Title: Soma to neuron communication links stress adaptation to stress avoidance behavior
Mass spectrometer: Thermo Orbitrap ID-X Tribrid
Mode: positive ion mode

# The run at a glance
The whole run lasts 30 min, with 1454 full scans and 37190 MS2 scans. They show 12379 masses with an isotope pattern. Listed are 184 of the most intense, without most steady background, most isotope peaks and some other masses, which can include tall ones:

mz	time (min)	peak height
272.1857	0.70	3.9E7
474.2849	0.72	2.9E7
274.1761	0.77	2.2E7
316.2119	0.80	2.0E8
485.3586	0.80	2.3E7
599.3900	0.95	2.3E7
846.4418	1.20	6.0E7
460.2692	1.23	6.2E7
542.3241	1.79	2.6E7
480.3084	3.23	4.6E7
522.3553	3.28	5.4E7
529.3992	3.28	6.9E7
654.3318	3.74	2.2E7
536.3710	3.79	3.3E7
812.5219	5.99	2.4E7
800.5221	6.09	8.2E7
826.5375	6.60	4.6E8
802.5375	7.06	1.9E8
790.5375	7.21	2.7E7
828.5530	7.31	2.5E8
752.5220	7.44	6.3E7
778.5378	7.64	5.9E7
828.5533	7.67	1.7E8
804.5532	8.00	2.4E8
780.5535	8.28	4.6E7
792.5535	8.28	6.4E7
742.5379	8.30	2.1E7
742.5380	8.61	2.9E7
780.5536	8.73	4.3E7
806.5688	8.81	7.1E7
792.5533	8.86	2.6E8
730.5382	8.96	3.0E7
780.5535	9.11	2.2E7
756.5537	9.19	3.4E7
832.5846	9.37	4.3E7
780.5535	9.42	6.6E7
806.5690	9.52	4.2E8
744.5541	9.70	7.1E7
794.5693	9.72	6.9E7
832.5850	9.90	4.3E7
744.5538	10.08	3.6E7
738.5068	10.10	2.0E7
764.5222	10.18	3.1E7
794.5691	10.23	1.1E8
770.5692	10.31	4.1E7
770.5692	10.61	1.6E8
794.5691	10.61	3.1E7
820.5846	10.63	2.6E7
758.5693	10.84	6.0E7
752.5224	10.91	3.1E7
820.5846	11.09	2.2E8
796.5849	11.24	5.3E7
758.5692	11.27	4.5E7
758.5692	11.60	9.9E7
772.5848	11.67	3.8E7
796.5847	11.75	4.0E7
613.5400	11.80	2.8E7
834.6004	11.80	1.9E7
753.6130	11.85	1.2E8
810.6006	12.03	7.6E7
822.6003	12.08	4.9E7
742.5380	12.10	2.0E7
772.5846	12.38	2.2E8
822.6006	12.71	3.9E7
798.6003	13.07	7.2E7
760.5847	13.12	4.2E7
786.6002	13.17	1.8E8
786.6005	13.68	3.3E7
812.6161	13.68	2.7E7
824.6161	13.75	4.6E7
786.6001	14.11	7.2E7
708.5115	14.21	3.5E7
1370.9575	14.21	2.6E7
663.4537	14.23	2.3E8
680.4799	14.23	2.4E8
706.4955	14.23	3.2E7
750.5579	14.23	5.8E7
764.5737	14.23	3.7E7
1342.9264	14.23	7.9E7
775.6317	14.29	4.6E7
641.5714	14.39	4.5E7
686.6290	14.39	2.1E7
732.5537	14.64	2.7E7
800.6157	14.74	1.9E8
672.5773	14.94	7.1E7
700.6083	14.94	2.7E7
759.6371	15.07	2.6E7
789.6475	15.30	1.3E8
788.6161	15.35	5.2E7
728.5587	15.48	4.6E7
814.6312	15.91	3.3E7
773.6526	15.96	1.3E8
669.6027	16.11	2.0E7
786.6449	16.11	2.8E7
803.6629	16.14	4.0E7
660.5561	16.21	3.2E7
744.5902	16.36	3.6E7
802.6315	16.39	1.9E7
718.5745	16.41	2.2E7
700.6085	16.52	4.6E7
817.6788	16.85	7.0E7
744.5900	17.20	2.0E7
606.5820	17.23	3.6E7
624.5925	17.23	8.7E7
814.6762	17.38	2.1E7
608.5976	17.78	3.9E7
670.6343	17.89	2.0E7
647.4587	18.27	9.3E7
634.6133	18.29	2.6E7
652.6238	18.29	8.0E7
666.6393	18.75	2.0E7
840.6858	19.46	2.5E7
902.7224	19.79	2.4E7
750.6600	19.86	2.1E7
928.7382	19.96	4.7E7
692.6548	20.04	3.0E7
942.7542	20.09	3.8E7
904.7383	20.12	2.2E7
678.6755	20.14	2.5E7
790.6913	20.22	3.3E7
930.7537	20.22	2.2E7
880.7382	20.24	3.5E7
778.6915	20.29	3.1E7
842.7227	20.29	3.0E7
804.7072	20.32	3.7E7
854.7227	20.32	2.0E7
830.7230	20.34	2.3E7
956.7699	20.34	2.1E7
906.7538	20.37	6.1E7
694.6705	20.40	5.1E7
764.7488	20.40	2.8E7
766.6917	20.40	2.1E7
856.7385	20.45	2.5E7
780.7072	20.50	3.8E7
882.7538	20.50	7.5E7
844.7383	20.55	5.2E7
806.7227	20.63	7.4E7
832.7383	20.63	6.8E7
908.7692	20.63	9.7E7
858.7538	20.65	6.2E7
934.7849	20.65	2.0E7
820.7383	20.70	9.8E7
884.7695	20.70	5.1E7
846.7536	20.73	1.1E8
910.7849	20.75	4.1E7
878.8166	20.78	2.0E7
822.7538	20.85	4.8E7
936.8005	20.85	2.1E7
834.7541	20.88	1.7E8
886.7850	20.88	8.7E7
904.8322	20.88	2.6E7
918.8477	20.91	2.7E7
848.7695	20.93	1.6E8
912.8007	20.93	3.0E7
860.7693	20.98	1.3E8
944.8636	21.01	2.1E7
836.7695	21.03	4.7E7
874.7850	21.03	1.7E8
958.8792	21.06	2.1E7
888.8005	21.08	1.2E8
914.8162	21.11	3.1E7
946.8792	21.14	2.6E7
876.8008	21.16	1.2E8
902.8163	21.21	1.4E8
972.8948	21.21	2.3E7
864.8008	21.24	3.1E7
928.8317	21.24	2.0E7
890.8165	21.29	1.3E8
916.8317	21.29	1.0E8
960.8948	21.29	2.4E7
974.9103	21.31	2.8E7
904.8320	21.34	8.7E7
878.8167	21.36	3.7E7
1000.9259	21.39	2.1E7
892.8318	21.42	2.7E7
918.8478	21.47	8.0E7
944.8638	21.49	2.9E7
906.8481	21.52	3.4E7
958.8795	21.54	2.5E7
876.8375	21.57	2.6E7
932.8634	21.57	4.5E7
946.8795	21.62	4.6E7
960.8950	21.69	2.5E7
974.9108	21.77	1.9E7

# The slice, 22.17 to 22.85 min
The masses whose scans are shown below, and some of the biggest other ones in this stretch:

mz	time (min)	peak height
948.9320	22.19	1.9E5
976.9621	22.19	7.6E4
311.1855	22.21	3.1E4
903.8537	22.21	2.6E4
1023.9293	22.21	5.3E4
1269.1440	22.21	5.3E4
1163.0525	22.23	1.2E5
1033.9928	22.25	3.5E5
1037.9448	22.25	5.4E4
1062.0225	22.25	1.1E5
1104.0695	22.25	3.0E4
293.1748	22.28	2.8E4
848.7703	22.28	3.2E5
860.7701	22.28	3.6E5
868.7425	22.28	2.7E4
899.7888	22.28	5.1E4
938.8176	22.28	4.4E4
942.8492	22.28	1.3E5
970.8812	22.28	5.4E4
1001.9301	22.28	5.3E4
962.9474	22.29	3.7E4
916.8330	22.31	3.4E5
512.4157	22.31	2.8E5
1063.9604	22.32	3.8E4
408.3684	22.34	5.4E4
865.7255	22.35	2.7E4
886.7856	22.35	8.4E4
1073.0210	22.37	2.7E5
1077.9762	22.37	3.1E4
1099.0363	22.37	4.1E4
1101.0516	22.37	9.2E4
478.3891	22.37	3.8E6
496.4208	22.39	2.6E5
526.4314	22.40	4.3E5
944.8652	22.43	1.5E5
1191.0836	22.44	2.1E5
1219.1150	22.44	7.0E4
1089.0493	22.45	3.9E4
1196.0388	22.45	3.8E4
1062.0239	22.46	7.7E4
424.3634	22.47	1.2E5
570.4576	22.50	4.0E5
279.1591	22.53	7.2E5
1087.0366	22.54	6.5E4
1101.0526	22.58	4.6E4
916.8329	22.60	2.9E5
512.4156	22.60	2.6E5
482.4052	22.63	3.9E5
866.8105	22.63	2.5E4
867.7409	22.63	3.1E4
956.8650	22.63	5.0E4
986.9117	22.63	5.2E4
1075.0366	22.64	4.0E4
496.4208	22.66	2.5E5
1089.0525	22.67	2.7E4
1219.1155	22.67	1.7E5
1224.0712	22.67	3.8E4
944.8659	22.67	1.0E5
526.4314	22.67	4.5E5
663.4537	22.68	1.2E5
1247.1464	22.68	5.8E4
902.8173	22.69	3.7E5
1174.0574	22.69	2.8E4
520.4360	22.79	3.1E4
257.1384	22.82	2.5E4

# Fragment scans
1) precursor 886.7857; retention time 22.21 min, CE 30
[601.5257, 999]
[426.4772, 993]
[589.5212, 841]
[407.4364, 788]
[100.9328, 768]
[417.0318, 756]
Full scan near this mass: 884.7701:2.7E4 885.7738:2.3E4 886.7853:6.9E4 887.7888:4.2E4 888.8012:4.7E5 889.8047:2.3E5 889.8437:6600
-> Ion formula C56H104NO6+; adduct and structure open.

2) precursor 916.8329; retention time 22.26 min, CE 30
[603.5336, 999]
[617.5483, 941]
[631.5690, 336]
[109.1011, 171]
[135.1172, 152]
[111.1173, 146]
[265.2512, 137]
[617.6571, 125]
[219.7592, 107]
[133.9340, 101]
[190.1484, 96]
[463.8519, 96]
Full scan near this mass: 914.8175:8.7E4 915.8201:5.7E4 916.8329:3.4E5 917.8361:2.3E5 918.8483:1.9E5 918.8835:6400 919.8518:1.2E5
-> triacylglycerol; TG 55:3; C58H106O6; [M+NH4]+.
Annotated peaks:
- 109.1011 = C8H13+
- 111.1173 = C8H15+
- 135.1172 = C10H15+
- 265.2512 = C18H33O+
- 603.5336 = C39H71O4+
- 617.5483 = C40H73O4+
- 617.6571 = C43H85O+

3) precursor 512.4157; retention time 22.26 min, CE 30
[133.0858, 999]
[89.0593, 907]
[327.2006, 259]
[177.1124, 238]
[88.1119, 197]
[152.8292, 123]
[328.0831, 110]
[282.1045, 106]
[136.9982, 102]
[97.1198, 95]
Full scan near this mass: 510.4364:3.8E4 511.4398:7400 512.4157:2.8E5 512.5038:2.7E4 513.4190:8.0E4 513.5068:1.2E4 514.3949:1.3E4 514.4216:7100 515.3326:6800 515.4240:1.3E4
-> Likely formula C26H54O8 ([M+NH4]+, ion C26H58NO8+). (p = 0.94).
Annotated peaks:
- 89.0593 = C4H9O2+
- 133.0858 = C6H13O3+
- 177.1124 = C8H17O4+
- 327.2006 = C14H31O8+

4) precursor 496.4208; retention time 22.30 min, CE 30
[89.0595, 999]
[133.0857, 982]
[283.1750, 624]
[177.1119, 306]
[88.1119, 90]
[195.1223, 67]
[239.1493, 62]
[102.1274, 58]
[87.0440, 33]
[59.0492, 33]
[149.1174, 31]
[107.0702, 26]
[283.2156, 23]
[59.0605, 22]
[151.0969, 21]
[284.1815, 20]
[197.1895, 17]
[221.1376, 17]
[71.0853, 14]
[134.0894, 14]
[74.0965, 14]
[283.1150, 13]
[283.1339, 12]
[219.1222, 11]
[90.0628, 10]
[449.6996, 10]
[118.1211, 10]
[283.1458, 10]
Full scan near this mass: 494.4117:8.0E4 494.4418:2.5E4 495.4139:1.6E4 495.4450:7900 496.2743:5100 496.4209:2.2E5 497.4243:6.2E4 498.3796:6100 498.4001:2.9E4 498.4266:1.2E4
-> Likely formula C26H54O7 ([M+NH4]+, ion C26H58NO7+). (p = 0.91). Class: Organooxygen compounds.
Annotated peaks:
- 195.1223 = C8H19O5+
- 239.1493 = C10H23O6+
- 283.1750 = C12H27O7+

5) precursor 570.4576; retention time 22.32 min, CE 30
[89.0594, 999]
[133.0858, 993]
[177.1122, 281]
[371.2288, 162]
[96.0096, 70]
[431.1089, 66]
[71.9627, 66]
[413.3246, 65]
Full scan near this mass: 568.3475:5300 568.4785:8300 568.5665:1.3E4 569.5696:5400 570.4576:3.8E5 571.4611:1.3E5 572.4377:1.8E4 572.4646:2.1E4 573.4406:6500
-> Likely formula C29H60O9 ([M+NH4]+, ion C29H64NO9+). (p = 0.94).
Candidates for C29H60O9 [M+NH4]+, with the chance of each:
- 26% CCCCCCCCCCCC(C)OCCOCCOCCOCCOCCOCCOCCOCCO
- 14% CCCCCCCCCCCCCOCCOCCOCCOCCOCCOCCOCCOCCO
- 4% CCCCCCCCCCC(CC)OCCOCCOCCOCCOCCOCCOCCOCCO (in silico)
- 3% CCCCCCC(CCCCCC)OCCOCCOCCOCCOCCOCCOCCOCCO (in silico)
- 53% not listed
Annotated peaks:
- 89.0594 = C4H9O2+
- 133.0858 = C6H13O3+
- 177.1122 = C8H17O4+

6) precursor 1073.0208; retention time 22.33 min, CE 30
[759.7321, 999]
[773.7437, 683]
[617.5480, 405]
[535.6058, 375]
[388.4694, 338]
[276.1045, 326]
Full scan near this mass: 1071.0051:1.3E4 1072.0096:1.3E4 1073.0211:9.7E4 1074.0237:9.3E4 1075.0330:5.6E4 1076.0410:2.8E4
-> Ion formula C69H134NO6+; adduct and structure open.

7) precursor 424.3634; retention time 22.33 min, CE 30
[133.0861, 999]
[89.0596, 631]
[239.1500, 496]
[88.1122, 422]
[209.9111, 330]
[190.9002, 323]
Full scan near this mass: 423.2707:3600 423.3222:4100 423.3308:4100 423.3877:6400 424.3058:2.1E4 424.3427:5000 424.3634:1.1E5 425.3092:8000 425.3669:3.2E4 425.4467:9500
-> Ion formula C22H50NO6+; adduct and structure open. (p = 0.98)

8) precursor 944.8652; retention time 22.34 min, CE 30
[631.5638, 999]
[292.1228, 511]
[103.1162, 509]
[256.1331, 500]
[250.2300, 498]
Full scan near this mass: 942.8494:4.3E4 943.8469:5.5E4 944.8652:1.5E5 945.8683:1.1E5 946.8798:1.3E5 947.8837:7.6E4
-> Tentative composition C60H114NO6+. This scan alone may not settle the call.

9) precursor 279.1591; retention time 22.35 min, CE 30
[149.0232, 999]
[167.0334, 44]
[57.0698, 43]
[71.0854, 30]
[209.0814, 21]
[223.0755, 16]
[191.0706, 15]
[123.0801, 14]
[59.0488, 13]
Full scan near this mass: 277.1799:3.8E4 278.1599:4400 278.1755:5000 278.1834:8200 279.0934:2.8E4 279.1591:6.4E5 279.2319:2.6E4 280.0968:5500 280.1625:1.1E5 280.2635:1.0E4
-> Ion formula C16H23O4+; adduct and structure open. (p = 1.00).
Annotated peaks:
- 57.0698 = C4H9+
- 149.0232 = C8H5O3+
- 167.0334 = C8H7O4+

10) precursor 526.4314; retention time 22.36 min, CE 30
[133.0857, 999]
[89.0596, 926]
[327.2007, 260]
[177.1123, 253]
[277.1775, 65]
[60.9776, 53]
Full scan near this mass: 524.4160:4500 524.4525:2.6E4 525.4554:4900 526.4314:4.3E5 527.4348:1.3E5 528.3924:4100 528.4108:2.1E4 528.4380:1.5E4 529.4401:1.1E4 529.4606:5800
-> Likely formula C27H56O8 ([M+NH4]+, ion C27H60NO8+). (p = 0.98). Class: Organooxygen compounds.
Candidates for C27H56O8 [M+NH4]+, with the chance of each:
- 19% CCCCCCCCCCCCCOCCOCCOCCOCCOCCOCCOCCO
- 10% CCCCCCCCCCCC(C)OCCOCCOCCOCCOCCOCCOCCO (in silico)
- 71% not listed
Annotated peaks:
- 327.2007 = C14H31O8+

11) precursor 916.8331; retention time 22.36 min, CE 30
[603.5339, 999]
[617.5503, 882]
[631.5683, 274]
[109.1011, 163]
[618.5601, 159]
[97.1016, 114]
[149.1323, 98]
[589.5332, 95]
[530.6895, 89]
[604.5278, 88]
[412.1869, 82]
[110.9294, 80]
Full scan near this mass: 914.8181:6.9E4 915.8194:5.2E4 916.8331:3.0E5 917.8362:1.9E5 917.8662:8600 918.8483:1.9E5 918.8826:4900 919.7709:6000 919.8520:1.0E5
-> [M+NH4]+ of TG 55:3, C58H106O6 (rule-based lipid annotation).
Annotated peaks:
- 97.1016 = C7H13+
- 109.1011 = C8H13+
- 149.1323 = C11H17+
- 603.5339 = C39H71O4+
- 604.5278 = C38H70NO4+
- 617.5503 = C40H73O4+

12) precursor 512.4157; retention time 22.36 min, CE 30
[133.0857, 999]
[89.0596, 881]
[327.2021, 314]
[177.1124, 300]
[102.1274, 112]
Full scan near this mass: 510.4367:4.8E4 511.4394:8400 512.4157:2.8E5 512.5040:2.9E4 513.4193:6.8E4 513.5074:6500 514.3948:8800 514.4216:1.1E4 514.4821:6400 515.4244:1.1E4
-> Likely formula C26H54O8 ([M+NH4]+, ion C26H58NO8+). (p = 0.96).
Annotated peaks:
- 89.0596 = C4H9O2+
- 133.0857 = C6H13O3+
- 177.1124 = C8H17O4+

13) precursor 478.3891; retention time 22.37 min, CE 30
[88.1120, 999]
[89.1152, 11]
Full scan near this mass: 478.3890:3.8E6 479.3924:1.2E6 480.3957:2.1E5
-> Ion formula C29H52NO4+; adduct and structure open. (p = 0.92). Class: Steroids and steroid derivatives. This scan alone may not settle the call.
Annotated peaks:
- 88.1120 = C5H14N+

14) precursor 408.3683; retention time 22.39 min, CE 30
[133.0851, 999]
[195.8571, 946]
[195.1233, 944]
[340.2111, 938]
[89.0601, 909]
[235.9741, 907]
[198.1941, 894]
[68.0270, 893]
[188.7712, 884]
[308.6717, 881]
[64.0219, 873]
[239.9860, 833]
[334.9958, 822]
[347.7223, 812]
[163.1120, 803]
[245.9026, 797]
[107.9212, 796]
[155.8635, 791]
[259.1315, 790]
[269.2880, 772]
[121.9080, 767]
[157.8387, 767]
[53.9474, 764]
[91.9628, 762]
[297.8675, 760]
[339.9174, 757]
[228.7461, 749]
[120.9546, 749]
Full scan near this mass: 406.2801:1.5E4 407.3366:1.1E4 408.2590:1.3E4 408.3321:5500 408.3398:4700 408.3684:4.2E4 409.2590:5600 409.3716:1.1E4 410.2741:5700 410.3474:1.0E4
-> Tentative composition C22H50NO5+. This scan alone may not settle the call. Some main peaks are unassigned, so the spectrum may be mixed.

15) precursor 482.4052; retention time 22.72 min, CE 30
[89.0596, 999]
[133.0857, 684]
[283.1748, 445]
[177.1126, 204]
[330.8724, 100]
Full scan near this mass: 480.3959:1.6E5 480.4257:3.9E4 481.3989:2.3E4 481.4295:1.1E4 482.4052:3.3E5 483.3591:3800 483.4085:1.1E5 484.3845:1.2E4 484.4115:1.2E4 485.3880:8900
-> Likely formula C25H52O7 ([M+NH4]+, ion C25H56NO7+). (p = 0.93). Class: Organooxygen compounds.
Candidates for C25H52O7 [M+NH4]+, with the chance of each:
- 28% CCCCCCCCCCCCCOCCOCCOCCOCCOCCOCCO
- 6% CCCCCCCCCCCC(C)OCCOCCOCCOCCOCCOCCO (in silico)
- 66% not listed
Annotated peaks:
- 283.1748 = C12H27O7+

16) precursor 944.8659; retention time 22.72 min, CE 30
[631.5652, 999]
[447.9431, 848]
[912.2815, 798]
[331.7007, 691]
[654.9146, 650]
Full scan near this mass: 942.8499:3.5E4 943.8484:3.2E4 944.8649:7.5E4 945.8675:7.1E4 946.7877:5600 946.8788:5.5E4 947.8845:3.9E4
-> Level 3: TG 57:3 | C60H110O6 | [M+NH4]+.
Annotated peaks:
- 631.5652 = C41H75O4+

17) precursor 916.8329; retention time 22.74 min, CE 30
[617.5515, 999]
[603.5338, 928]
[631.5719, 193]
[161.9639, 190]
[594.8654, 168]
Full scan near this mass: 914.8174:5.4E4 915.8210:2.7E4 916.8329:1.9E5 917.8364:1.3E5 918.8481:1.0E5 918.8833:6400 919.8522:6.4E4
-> Lipid: TG 55:3 (C58H106O6, [M+NH4]+).
Annotated peaks:
- 603.5338 = C39H71O4+

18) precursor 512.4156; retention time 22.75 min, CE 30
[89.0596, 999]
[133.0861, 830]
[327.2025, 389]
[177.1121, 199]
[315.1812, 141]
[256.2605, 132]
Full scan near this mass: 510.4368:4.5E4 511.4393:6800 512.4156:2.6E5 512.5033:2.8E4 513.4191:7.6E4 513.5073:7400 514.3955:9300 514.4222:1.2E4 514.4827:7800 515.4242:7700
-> Likely formula C26H54O8 ([M+NH4]+, ion C26H58NO8+). (p = 0.96).
Annotated peaks:
- 89.0596 = C4H9O2+
- 133.0861 = C6H13O3+
- 177.1121 = C8H17O4+

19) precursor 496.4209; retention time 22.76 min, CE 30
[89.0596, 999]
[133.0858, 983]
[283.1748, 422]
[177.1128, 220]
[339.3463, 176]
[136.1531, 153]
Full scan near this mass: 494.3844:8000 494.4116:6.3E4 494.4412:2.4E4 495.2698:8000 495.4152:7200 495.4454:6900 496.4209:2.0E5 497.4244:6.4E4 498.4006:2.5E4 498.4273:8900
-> Likely formula C26H54O7 ([M+NH4]+, ion C26H58NO7+). (p = 0.90). Class: Organooxygen compounds.
Annotated peaks:
- 283.1748 = C12H27O7+

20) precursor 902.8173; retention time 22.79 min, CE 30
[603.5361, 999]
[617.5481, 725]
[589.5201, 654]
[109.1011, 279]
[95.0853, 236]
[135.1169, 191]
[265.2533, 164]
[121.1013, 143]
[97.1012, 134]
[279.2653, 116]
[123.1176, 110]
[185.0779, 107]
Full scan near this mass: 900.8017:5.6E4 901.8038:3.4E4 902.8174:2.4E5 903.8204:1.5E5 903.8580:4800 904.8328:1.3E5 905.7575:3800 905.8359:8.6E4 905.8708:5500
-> Level 3: TG 54:3 | C57H104O6 | [M+NH4]+. Only the total of carbons and double bonds is known.
Annotated peaks:
- 95.0853 = C7H11+
- 97.1012 = C7H13+
- 109.1011 = C8H13+
- 121.1013 = C9H13+
- 123.1176 = C9H15+
- 135.1169 = C10H15+
- 617.5481 = C40H73O4+

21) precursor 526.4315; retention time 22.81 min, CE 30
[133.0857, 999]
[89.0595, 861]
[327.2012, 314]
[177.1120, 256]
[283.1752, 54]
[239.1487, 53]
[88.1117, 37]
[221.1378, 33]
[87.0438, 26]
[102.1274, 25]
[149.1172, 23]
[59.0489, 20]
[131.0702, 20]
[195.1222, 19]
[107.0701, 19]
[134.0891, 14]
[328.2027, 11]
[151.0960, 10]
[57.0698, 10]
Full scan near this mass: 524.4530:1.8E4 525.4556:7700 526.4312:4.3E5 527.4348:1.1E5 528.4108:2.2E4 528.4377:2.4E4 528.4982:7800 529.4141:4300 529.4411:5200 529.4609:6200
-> Likely formula C27H56O8 ([M+NH4]+, ion C27H60NO8+). (p = 0.99).
Candidates for C27H56O8 [M+NH4]+, with the chance of each:
- 19% CCCCCCCCCCCCCOCCOCCOCCOCCOCCOCCOCCO
- 10% CCCCCCCCCCCC(C)OCCOCCOCCOCCOCCOCCOCCO (in silico)
- 71% not listed
Annotated peaks:
- 239.1487 = C10H23O6+
- 283.1752 = C12H27O7+
- 327.2012 = C14H31O8+

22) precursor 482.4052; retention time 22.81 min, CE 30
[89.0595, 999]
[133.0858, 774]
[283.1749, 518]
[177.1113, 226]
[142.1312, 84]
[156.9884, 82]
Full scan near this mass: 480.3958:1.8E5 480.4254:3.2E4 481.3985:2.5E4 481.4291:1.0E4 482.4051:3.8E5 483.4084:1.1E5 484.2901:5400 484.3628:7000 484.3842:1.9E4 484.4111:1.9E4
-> Likely formula C25H52O7 ([M+NH4]+, ion C25H56NO7+). (p = 0.93).
Candidates for C25H52O7 [M+NH4]+, with the chance of each:
- 28% CCCCCCCCCCCCCOCCOCCOCCOCCOCCOCCO
- 6% CCCCCCCCCCCC(C)OCCOCCOCCOCCOCCOCCO (in silico)
- 66% not listed
Annotated peaks:
- 283.1749 = C12H27O7+

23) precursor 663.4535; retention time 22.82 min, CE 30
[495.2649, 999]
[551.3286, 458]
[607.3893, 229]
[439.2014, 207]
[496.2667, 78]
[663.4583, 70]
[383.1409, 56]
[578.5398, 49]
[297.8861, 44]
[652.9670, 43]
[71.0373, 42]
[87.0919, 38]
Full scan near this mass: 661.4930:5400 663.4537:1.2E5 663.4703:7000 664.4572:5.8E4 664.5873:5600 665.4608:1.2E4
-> Neutral formula C42H63O4P ([M+H]+); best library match Tris(2,4-di-tert-butylphenyl)phosphate, SMILES CC(C)(C)c1ccc(OP(=O)(Oc2ccc(C(C)(C)C)cc2C(C)(C)C)Oc2ccc(C(C)(C)C)cc2C(C)(C)C)c(C(C)(C)C)c1.
Annotated peaks:
- 383.1409 = C22H24O4P+
- 439.2014 = C26H32O4P+
- 495.2649 = C30H40O4P+
- 551.3286 = C34H48O4P+
- 607.3893 = C38H56O4P+
- 663.4583 = C42H64O4P+ precursor

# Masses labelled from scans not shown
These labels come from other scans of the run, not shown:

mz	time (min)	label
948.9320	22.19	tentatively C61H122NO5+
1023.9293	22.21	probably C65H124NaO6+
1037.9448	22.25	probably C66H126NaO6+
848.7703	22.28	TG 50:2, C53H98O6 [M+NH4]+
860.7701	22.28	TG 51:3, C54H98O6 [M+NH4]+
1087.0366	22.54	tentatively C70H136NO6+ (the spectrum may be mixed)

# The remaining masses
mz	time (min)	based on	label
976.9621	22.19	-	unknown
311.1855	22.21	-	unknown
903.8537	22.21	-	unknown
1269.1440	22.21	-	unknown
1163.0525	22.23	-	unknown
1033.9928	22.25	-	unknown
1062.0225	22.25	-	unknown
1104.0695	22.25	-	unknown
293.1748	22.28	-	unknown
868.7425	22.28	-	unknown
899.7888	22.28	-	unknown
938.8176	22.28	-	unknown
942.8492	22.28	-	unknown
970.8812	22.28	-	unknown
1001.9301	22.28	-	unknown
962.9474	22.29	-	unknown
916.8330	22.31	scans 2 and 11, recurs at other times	TG 55:3, C58H106O6 [M+NH4]+ (perhaps background, or a peak's tail)
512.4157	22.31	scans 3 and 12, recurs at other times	probably C26H54O8 [M+NH4]+ (perhaps background, or a peak's tail)
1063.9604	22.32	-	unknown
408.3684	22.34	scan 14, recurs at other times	tentatively C22H50NO5+ (the spectrum may be mixed) (perhaps background, or a peak's tail)
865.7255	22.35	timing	probably [M+Na]+ of the molecule that gives 860.7701 (TG 51:3)
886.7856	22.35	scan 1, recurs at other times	probably C56H104NO6+ (perhaps background, or a peak's tail)
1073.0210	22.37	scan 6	probably C69H134NO6+
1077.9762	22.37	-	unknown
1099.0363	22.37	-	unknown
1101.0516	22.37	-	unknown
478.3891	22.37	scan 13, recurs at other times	probably C29H52NO4+ (perhaps background, or a peak's tail)
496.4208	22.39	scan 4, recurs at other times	probably C26H54O7 [M+NH4]+ (perhaps background, or a peak's tail)
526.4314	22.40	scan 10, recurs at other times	probably C27H56O8 [M+NH4]+ (perhaps background, or a peak's tail)
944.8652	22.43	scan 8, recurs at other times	tentatively C60H114NO6+ (perhaps background, or a peak's tail)
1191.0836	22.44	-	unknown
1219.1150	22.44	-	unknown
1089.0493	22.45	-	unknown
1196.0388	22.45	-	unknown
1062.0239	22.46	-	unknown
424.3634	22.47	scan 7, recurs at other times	C22H50NO6+ (perhaps background, or a peak's tail)
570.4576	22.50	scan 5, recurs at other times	probably C29H60O9 [M+NH4]+ (perhaps background, or a peak's tail)
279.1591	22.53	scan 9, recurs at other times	C16H23O4+ (perhaps background, or a peak's tail)
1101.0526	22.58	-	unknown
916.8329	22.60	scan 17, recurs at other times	TG 55:3, C58H106O6 [M+NH4]+ (perhaps background, or a peak's tail)
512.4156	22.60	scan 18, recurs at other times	probably C26H54O8 [M+NH4]+ (perhaps background, or a peak's tail)
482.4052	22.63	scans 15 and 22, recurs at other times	probably C25H52O7 [M+NH4]+ (perhaps background, or a peak's tail)
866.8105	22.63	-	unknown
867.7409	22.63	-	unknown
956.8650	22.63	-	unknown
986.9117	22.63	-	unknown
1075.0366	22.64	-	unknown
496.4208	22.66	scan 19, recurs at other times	probably C26H54O7 [M+NH4]+ (perhaps background, or a peak's tail)
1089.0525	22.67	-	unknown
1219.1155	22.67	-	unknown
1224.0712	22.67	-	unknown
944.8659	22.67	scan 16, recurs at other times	TG 57:3, C60H110O6 [M+NH4]+ (perhaps background, or a peak's tail)
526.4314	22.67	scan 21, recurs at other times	probably C27H56O8 [M+NH4]+ (perhaps background, or a peak's tail)
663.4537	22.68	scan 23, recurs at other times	putatively Tris(2,4-di-tert-butylphenyl)phosphate, C42H63O4P [M+H]+, usually a lab contaminant (perhaps background, or a peak's tail)
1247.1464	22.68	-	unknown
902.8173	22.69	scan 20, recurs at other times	TG 54:3, C57H104O6 [M+NH4]+ (perhaps background, or a peak's tail)
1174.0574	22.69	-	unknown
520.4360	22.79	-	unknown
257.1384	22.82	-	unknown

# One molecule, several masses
- At 22.28 min, 2 masses probably come from one molecule, TG 51:3 (C54H98O6): 860.7701 [M+NH4]+ and 865.7255 [M+Na]+.